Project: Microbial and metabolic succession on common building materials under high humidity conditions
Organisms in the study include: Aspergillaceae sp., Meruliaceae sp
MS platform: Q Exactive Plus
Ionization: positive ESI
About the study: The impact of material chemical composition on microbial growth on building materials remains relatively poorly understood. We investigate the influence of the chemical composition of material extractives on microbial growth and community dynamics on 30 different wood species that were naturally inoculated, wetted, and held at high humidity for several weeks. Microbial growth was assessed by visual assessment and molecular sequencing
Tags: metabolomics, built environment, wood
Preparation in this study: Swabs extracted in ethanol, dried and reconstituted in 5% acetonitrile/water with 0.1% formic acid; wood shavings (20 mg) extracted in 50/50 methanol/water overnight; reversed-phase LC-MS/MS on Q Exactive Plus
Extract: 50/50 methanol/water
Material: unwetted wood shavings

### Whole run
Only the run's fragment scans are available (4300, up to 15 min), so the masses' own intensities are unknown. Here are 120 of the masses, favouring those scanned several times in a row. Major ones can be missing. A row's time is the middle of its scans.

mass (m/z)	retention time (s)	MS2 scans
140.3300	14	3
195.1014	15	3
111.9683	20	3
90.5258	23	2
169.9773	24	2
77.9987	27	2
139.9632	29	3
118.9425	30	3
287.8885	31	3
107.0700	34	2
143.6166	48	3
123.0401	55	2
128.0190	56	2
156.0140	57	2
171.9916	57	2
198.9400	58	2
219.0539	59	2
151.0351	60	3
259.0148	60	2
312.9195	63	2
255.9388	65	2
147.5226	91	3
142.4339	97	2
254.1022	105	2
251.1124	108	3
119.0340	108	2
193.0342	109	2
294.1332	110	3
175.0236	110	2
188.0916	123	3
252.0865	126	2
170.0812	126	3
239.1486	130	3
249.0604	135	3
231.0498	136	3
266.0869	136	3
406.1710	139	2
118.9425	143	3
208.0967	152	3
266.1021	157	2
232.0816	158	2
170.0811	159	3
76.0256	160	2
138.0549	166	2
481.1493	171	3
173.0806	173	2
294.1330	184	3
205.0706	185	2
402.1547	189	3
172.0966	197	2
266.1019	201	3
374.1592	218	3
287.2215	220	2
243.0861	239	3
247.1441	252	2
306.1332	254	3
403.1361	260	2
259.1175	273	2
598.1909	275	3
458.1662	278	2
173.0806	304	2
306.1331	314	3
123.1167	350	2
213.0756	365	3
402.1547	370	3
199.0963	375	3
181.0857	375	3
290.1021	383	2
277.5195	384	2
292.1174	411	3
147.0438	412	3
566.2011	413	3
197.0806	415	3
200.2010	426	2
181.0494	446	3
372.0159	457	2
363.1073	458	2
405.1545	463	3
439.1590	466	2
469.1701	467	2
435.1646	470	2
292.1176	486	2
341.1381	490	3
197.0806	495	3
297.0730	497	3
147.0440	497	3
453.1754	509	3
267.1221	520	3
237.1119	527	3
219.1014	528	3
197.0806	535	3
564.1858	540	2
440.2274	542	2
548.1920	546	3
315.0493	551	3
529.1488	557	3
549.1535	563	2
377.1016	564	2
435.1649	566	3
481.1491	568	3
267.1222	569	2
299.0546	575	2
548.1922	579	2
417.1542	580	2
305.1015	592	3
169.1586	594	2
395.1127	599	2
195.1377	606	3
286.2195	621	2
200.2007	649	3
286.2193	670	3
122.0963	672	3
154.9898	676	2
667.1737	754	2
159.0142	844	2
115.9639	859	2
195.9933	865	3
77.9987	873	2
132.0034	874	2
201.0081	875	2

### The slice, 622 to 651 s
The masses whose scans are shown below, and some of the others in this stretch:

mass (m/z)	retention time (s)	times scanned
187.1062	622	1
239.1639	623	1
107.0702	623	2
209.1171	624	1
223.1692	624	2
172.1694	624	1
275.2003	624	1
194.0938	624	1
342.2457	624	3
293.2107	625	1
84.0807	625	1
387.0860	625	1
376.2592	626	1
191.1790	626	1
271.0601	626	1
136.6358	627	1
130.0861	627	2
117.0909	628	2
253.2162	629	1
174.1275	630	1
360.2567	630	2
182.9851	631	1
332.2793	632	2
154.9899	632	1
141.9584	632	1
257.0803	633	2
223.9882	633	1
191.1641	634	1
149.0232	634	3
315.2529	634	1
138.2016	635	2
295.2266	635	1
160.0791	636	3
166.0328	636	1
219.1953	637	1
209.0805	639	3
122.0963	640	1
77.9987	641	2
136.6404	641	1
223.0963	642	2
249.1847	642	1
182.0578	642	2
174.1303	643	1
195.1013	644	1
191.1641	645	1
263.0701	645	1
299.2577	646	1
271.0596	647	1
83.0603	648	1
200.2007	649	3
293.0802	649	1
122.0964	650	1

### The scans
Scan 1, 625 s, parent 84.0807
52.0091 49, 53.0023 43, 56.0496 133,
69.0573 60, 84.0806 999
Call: C5H10N+; most likely C5H9N as [M+H]+. No structure assigned. Estimated probability 0.94.
Structure candidates for C5H9N [M+H]+, most likely first: Pentanenitrile, CCCCC#N 0.16 | 1-methyl-1-azaspiro[2.2]pentane, CN1CC12CC2 0.10 | 2-ethylcyclopropan-1-imine, CCC1CC1=N 0.06 | something else 0.68
Peak assignments: 56.0496 = C3H6N+ | 84.0806 = C5H10N+ precursor

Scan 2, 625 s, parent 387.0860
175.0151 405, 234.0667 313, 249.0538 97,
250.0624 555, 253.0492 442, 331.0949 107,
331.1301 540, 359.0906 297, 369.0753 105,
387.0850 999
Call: Losses from the precursor: H2O to 369.0753, CO to 359.0906.

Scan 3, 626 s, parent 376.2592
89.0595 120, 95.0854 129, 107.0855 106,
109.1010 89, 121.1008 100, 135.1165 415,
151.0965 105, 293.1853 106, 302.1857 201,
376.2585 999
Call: C21H34N3O3+; most likely C21H33N3O3 as [M+H]+. No structure assigned. Estimated probability 0.96.
Structure candidates for C21H33N3O3 [M+H]+, most likely first: CC(C)(C)C(=O)Nc1cc(NC(=O)C(C)(C)C)cc(NC(=O)C(C)(C)C)c1 0.39 | N-[3,5-bis(2-methylbutanoylamino)phenyl]-2-methylbutanamide, CCC(C)C(=O)Nc1cc(NC(=O)C(C)CC)cc(NC(=O)C(C)CC)c1 0.05 | something else 0.56
Peak assignments: 95.0854 = C7H11+ | 107.0855 = C8H11+ | 109.1010 = C8H13+ | 121.1008 = C9H13+ | 135.1165 = C10H15+ | 293.1853 = C16H25N2O3+ | 302.1857 = C17H24N3O2+ | 376.2585 = C21H34N3O3+ precursor

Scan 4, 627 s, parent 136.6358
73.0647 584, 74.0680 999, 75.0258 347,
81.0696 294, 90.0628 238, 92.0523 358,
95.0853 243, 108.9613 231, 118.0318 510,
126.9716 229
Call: No confident match or formula.

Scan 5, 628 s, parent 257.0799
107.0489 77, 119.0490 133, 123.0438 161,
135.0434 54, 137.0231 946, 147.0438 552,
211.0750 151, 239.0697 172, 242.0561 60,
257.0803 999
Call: Putatively isoliquiritigenin (C15H12O4, [M+H]+): O=C(C=Cc1ccc(O)cc1)c1ccc(O)cc1O The isomer 1-(2,5-dihydroxyphenyl)-3-(4-hydroxyphenyl)prop-2-en-1-one (O=C(C=Cc1ccc(O)cc1)c1cc(O)ccc1O) fits about as well. Class: Phenylpropanoids and polyketides > Linear 1,3-diarylpropanoids.
Peak assignments: 119.0490 = C8H7O+ | 123.0438 = C7H7O2+ | 135.0434 = C8H7O2+ | 137.0231 = C7H5O3+ | 147.0438 = C9H7O2+ | 211.0750 = C14H11O2+ | 239.0697 = C15H11O3+ | 257.0803 = C15H13O4+ precursor

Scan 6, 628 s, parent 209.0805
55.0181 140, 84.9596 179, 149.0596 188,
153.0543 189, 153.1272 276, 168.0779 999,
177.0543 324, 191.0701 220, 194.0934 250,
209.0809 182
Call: The ion is C11H13O4+. Estimated probability 1.00.
Peak assignments: 55.0181 = C3H3O+ | 149.0596 = C9H9O2+ | 153.0543 = C8H9O3+ | 168.0779 = C9H12O3+• | 177.0543 = C10H9O3+ | 191.0701 = C11H11O3+ | 209.0809 = C11H13O4+ precursor

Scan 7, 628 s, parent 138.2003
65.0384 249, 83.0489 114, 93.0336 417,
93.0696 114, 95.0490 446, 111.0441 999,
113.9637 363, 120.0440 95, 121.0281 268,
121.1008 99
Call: Unknown.

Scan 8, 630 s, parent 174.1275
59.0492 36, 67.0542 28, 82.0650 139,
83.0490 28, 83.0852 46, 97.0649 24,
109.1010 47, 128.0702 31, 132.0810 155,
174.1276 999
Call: The ion is C12H16N+. Estimated probability 0.95.
Peak assignments: 67.0542 = C5H7+ | 82.0650 = C5H8N+ | 83.0852 = C6H11+ | 109.1010 = C8H13+ | 132.0810 = C9H10N+ | 174.1276 = C12H16N+ precursor

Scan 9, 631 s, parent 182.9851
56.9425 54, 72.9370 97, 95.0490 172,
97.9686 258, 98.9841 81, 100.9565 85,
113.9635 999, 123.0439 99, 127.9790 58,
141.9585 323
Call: Likely inorganic or metal-containing ion. Estimated probability 0.65.

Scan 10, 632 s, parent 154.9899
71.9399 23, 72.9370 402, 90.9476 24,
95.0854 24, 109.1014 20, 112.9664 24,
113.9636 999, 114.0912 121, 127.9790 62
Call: Likely inorganic or metal-containing ion. Estimated probability 0.80.

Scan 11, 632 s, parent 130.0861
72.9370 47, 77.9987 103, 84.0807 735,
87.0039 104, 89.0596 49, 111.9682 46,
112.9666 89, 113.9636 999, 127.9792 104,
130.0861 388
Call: C6H12NO2+; most likely C6H11NO2 as [M+H]+. No structure assigned. Some main peaks are unassigned, so the spectrum may be mixed.

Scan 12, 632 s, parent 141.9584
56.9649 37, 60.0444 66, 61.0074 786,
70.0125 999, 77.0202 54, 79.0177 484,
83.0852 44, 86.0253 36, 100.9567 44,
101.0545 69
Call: Unknown.

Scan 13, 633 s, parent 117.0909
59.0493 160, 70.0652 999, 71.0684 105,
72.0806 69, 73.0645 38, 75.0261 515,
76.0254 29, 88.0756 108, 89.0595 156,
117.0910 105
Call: Losses from the precursor: C2H4 to 89.0595. Low-mass fragments fit 89.0595 C4H9O2+, 88.0756 C4H10NO+, 72.0806 C4H10N+, 70.0652 C4H8N+, 59.0493 C3H7O+.

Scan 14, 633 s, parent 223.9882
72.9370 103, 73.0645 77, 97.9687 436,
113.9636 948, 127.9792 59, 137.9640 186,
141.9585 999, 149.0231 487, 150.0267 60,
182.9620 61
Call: Likely inorganic or metal-containing ion. Estimated probability 0.80.

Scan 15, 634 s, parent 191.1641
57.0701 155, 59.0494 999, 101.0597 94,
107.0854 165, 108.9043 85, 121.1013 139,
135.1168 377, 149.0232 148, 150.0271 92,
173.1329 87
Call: C10H23O3+; most likely C10H22O3 as [M+H]+. No structure assigned. Estimated probability 0.83.
Structure candidates for C10H22O3 [M+H]+, most likely first: 3-(3-butoxypropoxy)propan-1-ol, CCCCOCCCOCCCO (in silico) 0.10 | 1-(1-butoxypropan-2-yloxy)propan-2-ol, CCCCOCC(C)OCC(C)O 0.03 | something else 0.87
Peak assignments: 57.0701 = C4H9+ | 59.0494 = C3H7O+ | 101.0597 = C5H9O2+ | 107.0854 = C8H11+ | 121.1013 = C9H13+

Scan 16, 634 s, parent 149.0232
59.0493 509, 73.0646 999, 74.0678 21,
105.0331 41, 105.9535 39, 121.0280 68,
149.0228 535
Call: The ion is C8H5O3+. Possibly formed in the source. Some main peaks are unassigned, so the spectrum may be mixed.

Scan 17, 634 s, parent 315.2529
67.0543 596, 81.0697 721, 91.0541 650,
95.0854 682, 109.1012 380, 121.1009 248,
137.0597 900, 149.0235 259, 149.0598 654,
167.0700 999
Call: C18H35O4+; most likely C18H34O4 as [M+H]+. No structure assigned. Estimated probability 0.98. Likely class: Fatty Acyls.
Peak assignments: 67.0543 = C5H7+ | 81.0697 = C6H9+ | 91.0541 = C7H7+ | 95.0854 = C7H11+ | 109.1012 = C8H13+ | 121.1009 = C9H13+ | 137.0597 = C8H9O2+

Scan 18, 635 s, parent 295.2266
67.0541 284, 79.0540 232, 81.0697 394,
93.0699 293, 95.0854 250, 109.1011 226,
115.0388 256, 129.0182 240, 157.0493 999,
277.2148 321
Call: C18H31O3+; most likely C18H30O3 as [M+H]+. No structure assigned. Estimated probability 0.83. Likely class: Fatty Acyls.
Peak assignments: 67.0541 = C5H7+ | 79.0540 = C6H7+ | 81.0697 = C6H9+ | 93.0699 = C7H9+ | 95.0854 = C7H11+ | 109.1011 = C8H13+ | 115.0388 = C5H7O3+ | 277.2148 = C18H29O2+

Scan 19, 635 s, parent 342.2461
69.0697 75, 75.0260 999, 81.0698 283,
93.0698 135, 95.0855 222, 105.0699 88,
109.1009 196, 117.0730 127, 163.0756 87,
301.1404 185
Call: Ion formula probably C19H36NO2S+. A better scan would help confirm this. Estimated probability 0.76.
Peak assignments: 69.0697 = C5H9+ | 75.0260 = C3H7S+ | 81.0698 = C6H9+ | 93.0698 = C7H9+ | 95.0855 = C7H11+ | 105.0699 = C8H9+ | 109.1009 = C8H13+ | 117.0730 = C6H13S+ | 163.0756 = C10H11O2+

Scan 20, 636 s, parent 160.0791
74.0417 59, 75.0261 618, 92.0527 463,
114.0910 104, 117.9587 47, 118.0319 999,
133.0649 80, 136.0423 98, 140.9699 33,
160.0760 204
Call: Ion formula probably C7H14NOS+. Estimated probability 0.57.
Peak assignments: 75.0261 = C3H7S+ | 92.0527 = C3H10NS+ | 114.0910 = C6H12NO+ | 118.0319 = C4H8NOS+

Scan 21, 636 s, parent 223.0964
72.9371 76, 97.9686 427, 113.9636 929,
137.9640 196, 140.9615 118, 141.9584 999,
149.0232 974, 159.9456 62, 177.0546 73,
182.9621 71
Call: Tentatively Diethyl phthalate, CCOC(=O)c1ccccc1C(=O)OCC (C12H14O4, [M+H]+). Some main peaks are unassigned, so the spectrum may be mixed.

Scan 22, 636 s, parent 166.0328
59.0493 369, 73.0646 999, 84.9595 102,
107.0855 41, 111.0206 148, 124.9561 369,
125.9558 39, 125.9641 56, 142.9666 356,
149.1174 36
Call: Unknown.

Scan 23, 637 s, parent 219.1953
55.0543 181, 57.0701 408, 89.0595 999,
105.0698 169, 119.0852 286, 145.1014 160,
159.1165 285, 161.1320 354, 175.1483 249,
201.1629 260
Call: C12H27O3+; most likely C12H26O3 as [M+H]+. No structure assigned.

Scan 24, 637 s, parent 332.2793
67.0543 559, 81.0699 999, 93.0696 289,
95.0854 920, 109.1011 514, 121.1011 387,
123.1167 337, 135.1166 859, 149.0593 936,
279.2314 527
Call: Elutes with scan 17, and together they fit one molecule, C18H34O4, as [M+H]+ there and [M+NH4]+ here. The ion is then C18H38NO4+.
Peak assignments: 67.0543 = C5H7+ | 81.0699 = C6H9+ | 93.0696 = C7H9+ | 95.0854 = C7H11+ | 109.1011 = C8H13+ | 121.1011 = C9H13+ | 123.1167 = C9H15+ | 135.1166 = C10H15+ | 279.2314 = C18H31O2+

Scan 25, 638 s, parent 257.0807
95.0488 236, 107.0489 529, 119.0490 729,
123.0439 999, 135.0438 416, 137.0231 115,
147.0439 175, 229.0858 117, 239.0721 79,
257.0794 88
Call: C15H13O4+; most likely C15H12O4 as [M+H]+. No structure assigned. Estimated probability 0.99.
Peak assignments: 95.0488 = C6H7O+ | 107.0489 = C7H7O+ | 119.0490 = C8H7O+ | 123.0439 = C7H7O2+ | 135.0438 = C8H7O2+ | 137.0231 = C7H5O3+ | 147.0439 = C9H7O2+ | 229.0858 = C14H13O3+ | 257.0794 = C15H13O4+ precursor

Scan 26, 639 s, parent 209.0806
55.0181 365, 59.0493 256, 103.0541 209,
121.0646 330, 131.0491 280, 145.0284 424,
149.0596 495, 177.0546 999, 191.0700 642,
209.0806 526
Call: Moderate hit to Sinapaldehyde, COc1cc(C=CC=O)cc(OC)c1O; C11H12O4 as [M+H]+. The formula is firmer than the structure. Compound class: Phenols.
Peak assignments: 55.0181 = C3H3O+ | 103.0541 = C8H7+ | 121.0646 = C8H9O+ | 131.0491 = C9H7O+ | 145.0284 = C9H5O2+ | 149.0596 = C9H9O2+ | 177.0546 = C10H9O3+ | 191.0700 = C11H11O3+ | 209.0806 = C11H13O4+ precursor

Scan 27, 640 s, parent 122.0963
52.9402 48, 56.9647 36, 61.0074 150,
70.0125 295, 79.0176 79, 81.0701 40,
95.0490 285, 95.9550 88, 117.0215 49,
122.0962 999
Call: Ion formula probably C8H12N+. Another ion of the same compound would help confirm this.

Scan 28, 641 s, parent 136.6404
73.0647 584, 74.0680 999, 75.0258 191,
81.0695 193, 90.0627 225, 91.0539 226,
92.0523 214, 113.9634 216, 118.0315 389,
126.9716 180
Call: No confident match or formula.

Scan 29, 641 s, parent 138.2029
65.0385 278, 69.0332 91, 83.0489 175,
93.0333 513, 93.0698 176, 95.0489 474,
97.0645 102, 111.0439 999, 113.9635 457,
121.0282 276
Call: No annotation.

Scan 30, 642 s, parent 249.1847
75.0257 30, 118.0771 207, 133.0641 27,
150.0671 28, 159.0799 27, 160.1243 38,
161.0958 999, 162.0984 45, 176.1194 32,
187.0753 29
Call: The ion is C16H25O2+. Possibly formed in the source. Estimated probability 0.98.
Peak assignments: 118.0771 = C9H10+• | 161.0958 = C11H13O+

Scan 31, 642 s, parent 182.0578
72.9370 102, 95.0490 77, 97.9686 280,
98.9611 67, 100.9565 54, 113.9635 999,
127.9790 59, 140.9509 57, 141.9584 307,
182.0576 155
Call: Ion formula probably C7H13KNO2+. Another ion of the same compound would help confirm this. Some main peaks are unassigned, so the spectrum may be mixed.

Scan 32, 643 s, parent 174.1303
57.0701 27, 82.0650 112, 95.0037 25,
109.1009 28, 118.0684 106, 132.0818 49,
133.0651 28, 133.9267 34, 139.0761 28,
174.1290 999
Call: Losses from the precursor: C4H8 to 118.0684. Low-mass fragments fit 57.0701 C4H9+.

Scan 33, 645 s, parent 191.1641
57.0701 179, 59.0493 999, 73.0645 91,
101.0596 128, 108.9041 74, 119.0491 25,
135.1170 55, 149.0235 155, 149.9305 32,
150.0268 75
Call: C10H23O3+; most likely C10H22O3 as [M+H]+. No structure assigned. Estimated probability 0.97. Likely class: Organooxygen compounds.
Structure candidates for C10H22O3 [M+H]+, most likely first: 1-(1-butoxypropan-2-yloxy)propan-2-ol, CCCCOCC(C)OCC(C)O 0.17 | 3-(3-butoxypropoxy)propan-1-ol, CCCCOCCCOCCCO (in silico) 0.03 | something else 0.80
Peak assignments: 57.0701 = C4H9+ | 59.0493 = C3H7O+ | 73.0645 = C4H9O+ | 101.0596 = C5H9O2+

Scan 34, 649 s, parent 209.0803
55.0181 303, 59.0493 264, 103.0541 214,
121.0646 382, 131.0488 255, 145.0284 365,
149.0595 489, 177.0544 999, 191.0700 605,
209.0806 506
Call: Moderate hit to Sinapaldehyde, COc1cc(C=CC=O)cc(OC)c1O; C11H12O4 as [M+H]+. The formula is firmer than the structure.
Peak assignments: 55.0181 = C3H3O+ | 103.0541 = C8H7+ | 121.0646 = C8H9O+ | 131.0488 = C9H7O+ | 145.0284 = C9H5O2+ | 149.0595 = C9H9O2+ | 177.0544 = C10H9O3+ | 191.0700 = C11H11O3+ | 209.0806 = C11H13O4+ precursor

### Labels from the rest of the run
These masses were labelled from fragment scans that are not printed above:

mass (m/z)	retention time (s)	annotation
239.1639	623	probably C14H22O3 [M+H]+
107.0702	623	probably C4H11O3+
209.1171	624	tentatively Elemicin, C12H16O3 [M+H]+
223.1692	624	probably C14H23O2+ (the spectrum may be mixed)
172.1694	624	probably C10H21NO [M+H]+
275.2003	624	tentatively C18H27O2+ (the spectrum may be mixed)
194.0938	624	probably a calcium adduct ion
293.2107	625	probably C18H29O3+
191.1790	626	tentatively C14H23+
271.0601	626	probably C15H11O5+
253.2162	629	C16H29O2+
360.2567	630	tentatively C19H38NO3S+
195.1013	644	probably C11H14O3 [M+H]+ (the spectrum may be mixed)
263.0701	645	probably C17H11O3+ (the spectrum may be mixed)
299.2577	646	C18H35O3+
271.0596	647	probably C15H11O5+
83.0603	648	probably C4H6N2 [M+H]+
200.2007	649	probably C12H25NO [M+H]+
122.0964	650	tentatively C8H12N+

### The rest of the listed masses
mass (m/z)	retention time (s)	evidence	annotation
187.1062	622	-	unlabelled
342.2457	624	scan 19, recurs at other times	tentatively C19H36NO2S+ (perhaps background, or a peak's tail)
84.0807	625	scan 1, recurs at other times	probably C5H9N [M+H]+ (perhaps background, or a peak's tail)
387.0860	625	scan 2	unlabelled
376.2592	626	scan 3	probably C21H33N3O3 [M+H]+
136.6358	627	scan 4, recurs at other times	unlabelled (perhaps background, or a peak's tail)
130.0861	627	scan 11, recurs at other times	probably C6H11NO2 [M+H]+ (the spectrum may be mixed) (perhaps background, or a peak's tail)
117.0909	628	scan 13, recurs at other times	unlabelled (perhaps background, or a peak's tail)
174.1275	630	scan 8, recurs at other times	C12H16N+ (perhaps background, or a peak's tail)
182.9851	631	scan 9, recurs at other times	probably an inorganic or metal-containing ion (perhaps background, or a peak's tail)
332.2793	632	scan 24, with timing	probably [M+NH4]+ of the molecule that gives 315.2529 (C18H34O4)
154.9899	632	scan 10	probably an inorganic or metal-containing ion
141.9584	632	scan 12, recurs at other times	unlabelled (perhaps background, or a peak's tail)
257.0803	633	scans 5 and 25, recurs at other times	putatively isoliquiritigenin or an isomer, C15H12O4 [M+H]+ (perhaps background, or a peak's tail)
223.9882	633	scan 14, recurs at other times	probably an inorganic or metal-containing ion (perhaps background, or a peak's tail)
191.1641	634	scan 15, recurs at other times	probably C10H22O3 [M+H]+ (perhaps background, or a peak's tail)
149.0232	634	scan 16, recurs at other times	probably C8H5O3+ (the spectrum may be mixed) (perhaps background, or a peak's tail)
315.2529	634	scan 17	probably C18H34O4 [M+H]+
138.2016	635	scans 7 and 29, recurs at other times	unlabelled (perhaps background, or a peak's tail)
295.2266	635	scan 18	probably C18H30O3 [M+H]+
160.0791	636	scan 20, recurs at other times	tentatively C7H14NOS+ (perhaps background, or a peak's tail)
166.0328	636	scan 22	unlabelled
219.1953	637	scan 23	probably C12H26O3 [M+H]+
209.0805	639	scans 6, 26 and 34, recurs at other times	tentatively Sinapaldehyde or an isomer, C11H12O4 [M+H]+ (perhaps background, or a peak's tail)
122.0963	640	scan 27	tentatively C8H12N+
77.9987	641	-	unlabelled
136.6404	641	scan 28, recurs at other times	unlabelled (perhaps background, or a peak's tail)
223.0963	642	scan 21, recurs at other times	tentatively Diethyl phthalate, C12H14O4 [M+H]+ (the spectrum may be mixed), usually a lab contaminant (perhaps background, or a peak's tail)
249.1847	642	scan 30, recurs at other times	C16H25O2+ (perhaps background, or a peak's tail)
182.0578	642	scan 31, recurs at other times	tentatively C7H13KNO2+ (the spectrum may be mixed) (perhaps background, or a peak's tail)
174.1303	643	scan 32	unlabelled
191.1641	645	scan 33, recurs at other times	probably C10H22O3 [M+H]+ (perhaps background, or a peak's tail)
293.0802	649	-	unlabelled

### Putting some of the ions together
- At 634 s, 2 masses probably come from one molecule, C18H34O4: 315.2529 [M+H]+ and 332.2793 [M+NH4]+.